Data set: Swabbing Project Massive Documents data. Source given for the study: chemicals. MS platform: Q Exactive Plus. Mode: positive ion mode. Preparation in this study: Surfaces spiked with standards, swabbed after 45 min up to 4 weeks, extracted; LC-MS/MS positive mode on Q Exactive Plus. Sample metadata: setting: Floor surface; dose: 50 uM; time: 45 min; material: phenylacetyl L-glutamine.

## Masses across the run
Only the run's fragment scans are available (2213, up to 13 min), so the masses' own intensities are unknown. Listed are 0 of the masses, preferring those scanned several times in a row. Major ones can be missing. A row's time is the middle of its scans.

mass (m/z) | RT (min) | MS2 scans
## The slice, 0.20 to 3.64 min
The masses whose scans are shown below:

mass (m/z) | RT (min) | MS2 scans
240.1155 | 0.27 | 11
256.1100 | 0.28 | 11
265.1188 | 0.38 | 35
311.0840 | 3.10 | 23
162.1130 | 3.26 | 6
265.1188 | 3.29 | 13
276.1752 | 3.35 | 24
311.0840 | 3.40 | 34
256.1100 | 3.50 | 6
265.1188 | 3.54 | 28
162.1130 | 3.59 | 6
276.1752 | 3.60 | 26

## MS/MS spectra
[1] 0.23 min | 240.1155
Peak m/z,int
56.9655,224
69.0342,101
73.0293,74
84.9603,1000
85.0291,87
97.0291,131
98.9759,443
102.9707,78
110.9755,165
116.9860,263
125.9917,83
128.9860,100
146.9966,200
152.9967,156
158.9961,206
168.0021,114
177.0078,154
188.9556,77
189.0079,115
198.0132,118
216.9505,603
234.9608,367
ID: Likely calcium adduct ion: CaC10H20N2O2+. Confidence 0.57.

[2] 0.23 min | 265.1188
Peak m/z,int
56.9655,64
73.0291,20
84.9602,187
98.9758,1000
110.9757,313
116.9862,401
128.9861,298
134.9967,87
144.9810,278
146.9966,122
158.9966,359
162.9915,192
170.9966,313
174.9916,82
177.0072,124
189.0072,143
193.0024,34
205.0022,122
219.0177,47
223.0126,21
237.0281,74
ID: Likely calcium adduct ion: CaC7H21N4O4+. Confidence 0.87.

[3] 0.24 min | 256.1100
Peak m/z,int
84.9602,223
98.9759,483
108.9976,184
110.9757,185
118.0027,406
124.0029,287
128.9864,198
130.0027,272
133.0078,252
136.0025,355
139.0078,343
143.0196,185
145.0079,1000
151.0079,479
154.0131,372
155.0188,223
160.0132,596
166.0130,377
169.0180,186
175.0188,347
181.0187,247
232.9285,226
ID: Reads as inorganic or metal-containing ion. This scan alone may not settle the call. Confidence 0.78.

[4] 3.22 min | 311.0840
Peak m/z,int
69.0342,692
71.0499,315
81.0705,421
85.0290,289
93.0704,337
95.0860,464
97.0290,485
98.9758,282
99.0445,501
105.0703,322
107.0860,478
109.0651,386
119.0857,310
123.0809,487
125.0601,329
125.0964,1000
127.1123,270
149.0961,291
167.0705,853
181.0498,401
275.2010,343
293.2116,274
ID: Ranked ion formulas (unconfirmed): C18H16O3P+, score 0.63. If right, neutral C18H15O3P, [M+H]+. Under C18H16O3P+: peaks explained: 119.0857 C9H11+, 107.0860 C8H11+, 105.0703 C8H9+, 93.0704 C7H9+, 81.0705 C6H9+.

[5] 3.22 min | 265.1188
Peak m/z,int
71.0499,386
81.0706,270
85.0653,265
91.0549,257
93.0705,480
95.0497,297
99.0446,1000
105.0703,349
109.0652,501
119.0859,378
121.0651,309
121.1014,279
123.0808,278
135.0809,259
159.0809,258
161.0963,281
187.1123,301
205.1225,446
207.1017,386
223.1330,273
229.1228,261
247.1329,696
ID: Likely Phenylacetylglutamine, NC(=O)CCC(NC(=O)Cc1ccccc1)C(=O)O (C13H16N2O4, [M+H]+). Confidence 0.75. Class: Carboxylic acids and derivatives. This scan alone may not settle the call.
Fragment ions:
71.0499 C4H7O+
81.0706 C6H9+
85.0653 C5H9O+
91.0549 C7H7+ benzyl/tropylium
93.0705 C7H9+ (piece *Cc1ccccc1)
95.0497 C6H7O+
99.0446 C5H7O2+
105.0703 C8H9+
109.0652 C7H9O+
119.0859 C9H11+
121.0651 C8H9O+ (piece *C(=O)Cc1ccccc1)
121.1014 C9H13+
123.0808 C8H11O+
135.0809 C9H11O+
159.0809 C11H11O+
161.0963 C11H13O+
207.1017 C12H15O3+
Candidates for C13H16N2O4 [M+H]+, with the chance of each:
Phenylacetylglutamine, NC(=O)CCC(NC(=O)Cc1ccccc1)C(=O)O (0.75)
(2-phenylacetyl) (2S)-2,5-diamino-5-oxopentanoate, NC(=O)CCC(N)C(=O)OC(=O)Cc1ccccc1 (0.03)
other (0.22)

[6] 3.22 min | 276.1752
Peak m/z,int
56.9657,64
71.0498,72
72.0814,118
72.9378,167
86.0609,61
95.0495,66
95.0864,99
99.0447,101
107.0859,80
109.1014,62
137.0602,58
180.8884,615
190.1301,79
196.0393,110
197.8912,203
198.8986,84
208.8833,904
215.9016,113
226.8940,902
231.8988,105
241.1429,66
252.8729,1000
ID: Fragments with one fitting formula: 109.1014 C8H13+, 99.0447 C5H7O2+, 95.0864 C7H11+, 86.0609 C4H8NO+, 72.0814 C4H10N+, 71.0498 C4H7O+.

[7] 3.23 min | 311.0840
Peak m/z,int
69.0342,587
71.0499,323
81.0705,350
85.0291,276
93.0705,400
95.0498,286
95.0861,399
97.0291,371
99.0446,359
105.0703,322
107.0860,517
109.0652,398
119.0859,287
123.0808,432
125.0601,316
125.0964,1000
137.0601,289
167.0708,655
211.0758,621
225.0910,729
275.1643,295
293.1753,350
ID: Fragments with one fitting formula: 119.0859 C9H11+, 107.0860 C8H11+, 105.0703 C8H9+, 97.0291 C5H5O2+, 95.0861 C7H11+, 95.0498 C6H7O+, 93.0705 C7H9+, 85.0291 C4H5O2+, 81.0705 C6H9+, 71.0499 C4H7O+, 69.0342 C4H5O+. Ranked ion formulas (unconfirmed): C18H16O3P+, score 0.41.

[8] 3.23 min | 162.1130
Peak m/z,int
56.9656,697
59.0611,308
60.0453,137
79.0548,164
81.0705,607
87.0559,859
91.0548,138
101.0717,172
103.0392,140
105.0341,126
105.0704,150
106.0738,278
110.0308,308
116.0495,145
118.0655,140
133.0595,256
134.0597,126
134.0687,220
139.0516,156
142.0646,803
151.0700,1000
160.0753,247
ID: Tentative composition C7H16NO3+. Much of the strong signal is not assigned to this ion.

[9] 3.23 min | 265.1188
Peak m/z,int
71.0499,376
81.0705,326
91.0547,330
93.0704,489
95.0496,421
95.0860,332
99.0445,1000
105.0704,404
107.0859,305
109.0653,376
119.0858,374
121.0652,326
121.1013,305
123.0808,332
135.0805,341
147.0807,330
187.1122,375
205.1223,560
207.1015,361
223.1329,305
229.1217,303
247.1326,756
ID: Likely Phenylacetylglutamine, NC(=O)CCC(NC(=O)Cc1ccccc1)C(=O)O (C13H16N2O4, [M+H]+). This scan alone may not settle the call. Confidence 0.73.
Fragment ions:
71.0499 C4H7O+
81.0705 C6H9+
91.0547 C7H7+ benzyl/tropylium
93.0704 C7H9+ (piece *Cc1ccccc1)
95.0496 C6H7O+
95.0860 C7H11+
99.0445 C5H7O2+
105.0704 C8H9+
107.0859 C8H11+
109.0653 C7H9O+
119.0858 C9H11+
121.0652 C8H9O+ (piece *C(=O)Cc1ccccc1)
121.1013 C9H13+
123.0808 C8H11O+
135.0805 C9H11O+
147.0807 C10H11O+
207.1015 C12H15O3+
Candidates for C13H16N2O4 [M+H]+, with the chance of each:
Phenylacetylglutamine, NC(=O)CCC(NC(=O)Cc1ccccc1)C(=O)O (0.73)
(2-phenylacetyl) (2S)-2,5-diamino-5-oxopentanoate, NC(=O)CCC(N)C(=O)OC(=O)Cc1ccccc1 (0.04)
other (0.23)

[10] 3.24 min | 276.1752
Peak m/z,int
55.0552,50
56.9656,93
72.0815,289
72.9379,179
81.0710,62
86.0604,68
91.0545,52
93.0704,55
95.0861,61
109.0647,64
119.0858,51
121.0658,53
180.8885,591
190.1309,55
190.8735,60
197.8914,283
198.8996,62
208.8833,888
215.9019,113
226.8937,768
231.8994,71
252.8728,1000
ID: Tentative composition C20H22N+. Much of the strong signal is not assigned to this ion.

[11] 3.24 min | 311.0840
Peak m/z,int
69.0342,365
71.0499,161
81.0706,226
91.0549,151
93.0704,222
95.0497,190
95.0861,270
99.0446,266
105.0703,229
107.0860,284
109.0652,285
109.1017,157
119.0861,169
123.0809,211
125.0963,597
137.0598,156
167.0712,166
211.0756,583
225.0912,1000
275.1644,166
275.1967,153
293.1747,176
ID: Fragments with one fitting formula: 119.0861 C9H11+, 109.1017 C8H13+, 107.0860 C8H11+, 105.0703 C8H9+, 95.0861 C7H11+, 95.0497 C6H7O+, 93.0704 C7H9+, 91.0549 C7H7+, 81.0706 C6H9+, 71.0499 C4H7O+, 69.0342 C4H5O+. Ranked ion formulas (unconfirmed): C18H16O3P+, score 0.47; C19H16ClO2+, score 0.09.

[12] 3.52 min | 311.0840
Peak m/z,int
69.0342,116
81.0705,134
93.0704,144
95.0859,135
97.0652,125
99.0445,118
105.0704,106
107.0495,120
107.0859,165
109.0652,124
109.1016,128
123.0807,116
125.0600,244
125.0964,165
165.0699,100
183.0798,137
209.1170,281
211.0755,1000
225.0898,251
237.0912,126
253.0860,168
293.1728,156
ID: Tentative composition C12H15N4O4S+. This scan alone may not settle the call. Confidence 0.51.
Fragment ions:
69.0342 C4H5O+
81.0705 C6H9+
93.0704 C7H9+
95.0859 C7H11+
97.0652 C6H9O+
99.0445 C5H7O2+
105.0704 C8H9+
107.0495 C7H7O+
107.0859 C8H11+
109.0652 C7H9O+
109.1016 C8H13+
123.0807 C8H11O+
125.0600 C7H9O2+
125.0964 C8H13O+
183.0798 C11H9N3+•
209.1170 C10H15N3O2+•
Candidates for C12H14N4O4S [M+H]+, with the chance of each:
Sulfadimethoxine, COc1cc(NS(=O)(=O)c2ccc(N)cc2)nc(OC)n1 (0.17)
Sulfadoxine, COc1ncnc(NS(=O)(=O)c2ccc(N)cc2)c1OC (0.05)
other (0.78)

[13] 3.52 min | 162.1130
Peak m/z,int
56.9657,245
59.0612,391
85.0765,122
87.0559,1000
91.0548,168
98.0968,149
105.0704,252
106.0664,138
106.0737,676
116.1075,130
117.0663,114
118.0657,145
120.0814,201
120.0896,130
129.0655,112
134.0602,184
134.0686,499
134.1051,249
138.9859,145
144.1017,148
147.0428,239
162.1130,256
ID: Ion formula C7H16NO3+; adduct and structure open. Much of the strong signal is not assigned to this ion.

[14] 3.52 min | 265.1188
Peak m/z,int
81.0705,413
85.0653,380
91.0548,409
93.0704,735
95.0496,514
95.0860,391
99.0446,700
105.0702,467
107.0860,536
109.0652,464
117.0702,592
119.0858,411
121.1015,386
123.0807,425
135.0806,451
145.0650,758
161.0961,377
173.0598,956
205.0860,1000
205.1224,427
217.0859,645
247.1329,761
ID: Tentative composition C13H17N2O4+. Confidence 0.60.
Fragment ions:
81.0705 C6H9+
85.0653 C5H9O+
91.0548 C7H7+
93.0704 C7H9+
95.0496 C6H7O+
95.0860 C7H11+
99.0446 C5H7O2+
105.0702 C8H9+
107.0860 C8H11+
109.0652 C7H9O+
117.0702 C9H9+
119.0858 C9H11+
121.1015 C9H13+
123.0807 C8H11O+
135.0806 C9H11O+
145.0650 C10H9O+
161.0961 C11H13O+
173.0598 C11H9O2+
205.0860 C12H13O3+

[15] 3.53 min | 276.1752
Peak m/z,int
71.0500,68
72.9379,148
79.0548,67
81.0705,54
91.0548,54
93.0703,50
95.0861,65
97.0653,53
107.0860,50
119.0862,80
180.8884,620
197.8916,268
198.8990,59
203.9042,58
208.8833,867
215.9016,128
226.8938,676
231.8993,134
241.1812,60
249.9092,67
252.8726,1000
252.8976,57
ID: Tentative composition C20H22N+. Much of the strong signal is not assigned to this ion.

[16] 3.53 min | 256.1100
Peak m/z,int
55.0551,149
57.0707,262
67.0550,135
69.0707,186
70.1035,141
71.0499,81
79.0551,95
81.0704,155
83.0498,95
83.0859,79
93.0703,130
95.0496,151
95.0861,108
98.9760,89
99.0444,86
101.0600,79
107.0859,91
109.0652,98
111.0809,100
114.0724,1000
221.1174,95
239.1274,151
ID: Fragments with one fitting formula: 107.0859 C8H11+, 95.0861 C7H11+, 93.0703 C7H9+, 83.0859 C6H11+, 83.0498 C5H7O+, 81.0704 C6H9+, 79.0551 C6H7+, 71.0499 C4H7O+, 69.0707 C5H9+, 67.0550 C5H7+, 57.0707 C4H9+, 55.0551 C4H7+.

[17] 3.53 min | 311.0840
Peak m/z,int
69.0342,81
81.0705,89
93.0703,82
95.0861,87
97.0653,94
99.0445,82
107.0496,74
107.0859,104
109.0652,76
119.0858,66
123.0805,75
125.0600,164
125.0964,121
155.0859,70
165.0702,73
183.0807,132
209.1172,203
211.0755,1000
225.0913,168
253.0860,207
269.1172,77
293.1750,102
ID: Reads as metal adduct ion. Confidence 0.51.

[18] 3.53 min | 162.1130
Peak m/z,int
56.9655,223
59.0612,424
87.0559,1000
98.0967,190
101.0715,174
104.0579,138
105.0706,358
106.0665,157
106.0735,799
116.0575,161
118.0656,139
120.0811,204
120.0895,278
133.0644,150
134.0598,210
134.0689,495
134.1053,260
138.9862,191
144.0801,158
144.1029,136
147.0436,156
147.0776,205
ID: Ion formula C7H16NO3+; adduct and structure open. Much of the strong signal is not assigned to this ion.

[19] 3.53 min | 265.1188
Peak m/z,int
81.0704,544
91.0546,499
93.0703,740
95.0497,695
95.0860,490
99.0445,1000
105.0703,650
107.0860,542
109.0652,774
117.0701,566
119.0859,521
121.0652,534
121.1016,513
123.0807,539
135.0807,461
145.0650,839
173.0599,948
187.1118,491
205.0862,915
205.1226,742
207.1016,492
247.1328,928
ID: Tentative composition C13H17N2O4+. Confidence 0.60.
Fragment ions:
81.0704 C6H9+
91.0546 C7H7+
93.0703 C7H9+
95.0497 C6H7O+
95.0860 C7H11+
99.0445 C5H7O2+
105.0703 C8H9+
107.0860 C8H11+
109.0652 C7H9O+
117.0701 C9H9+
119.0859 C9H11+
121.0652 C8H9O+
121.1016 C9H13+
123.0807 C8H11O+
135.0807 C9H11O+
145.0650 C10H9O+
173.0599 C11H9O2+
205.0862 C12H13O3+
207.1016 C12H15O3+

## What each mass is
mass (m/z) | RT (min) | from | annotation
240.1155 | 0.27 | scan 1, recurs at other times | probably a calcium adduct ion (perhaps background, or a peak's tail)
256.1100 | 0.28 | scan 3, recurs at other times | probably an inorganic or metal-containing ion (perhaps background, or a peak's tail)
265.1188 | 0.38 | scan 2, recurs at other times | probably a calcium adduct ion (perhaps background, or a peak's tail)
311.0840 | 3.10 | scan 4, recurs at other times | unassigned (perhaps background, or a peak's tail)
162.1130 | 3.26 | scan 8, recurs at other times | tentatively C7H16NO3+ (the spectrum may be mixed) (perhaps background, or a peak's tail)
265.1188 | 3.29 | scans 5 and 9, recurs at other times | likely Phenylacetylglutamine, C13H16N2O4 [M+H]+ (perhaps background, or a peak's tail)
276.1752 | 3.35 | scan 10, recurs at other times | tentatively C20H22N+ (the spectrum may be mixed) (perhaps background, or a peak's tail)
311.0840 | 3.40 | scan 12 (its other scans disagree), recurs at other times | tentatively C12H15N4O4S+ (perhaps background, or a peak's tail)
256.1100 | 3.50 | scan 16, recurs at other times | unassigned (perhaps background, or a peak's tail)
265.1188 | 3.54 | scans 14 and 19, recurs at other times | tentatively C13H17N2O4+ (perhaps background, or a peak's tail)
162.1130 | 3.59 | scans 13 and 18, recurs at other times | probably C7H16NO3+ (the spectrum may be mixed) (perhaps background, or a peak's tail)
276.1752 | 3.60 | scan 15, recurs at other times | tentatively C20H22N+ (the spectrum may be mixed) (perhaps background, or a peak's tail)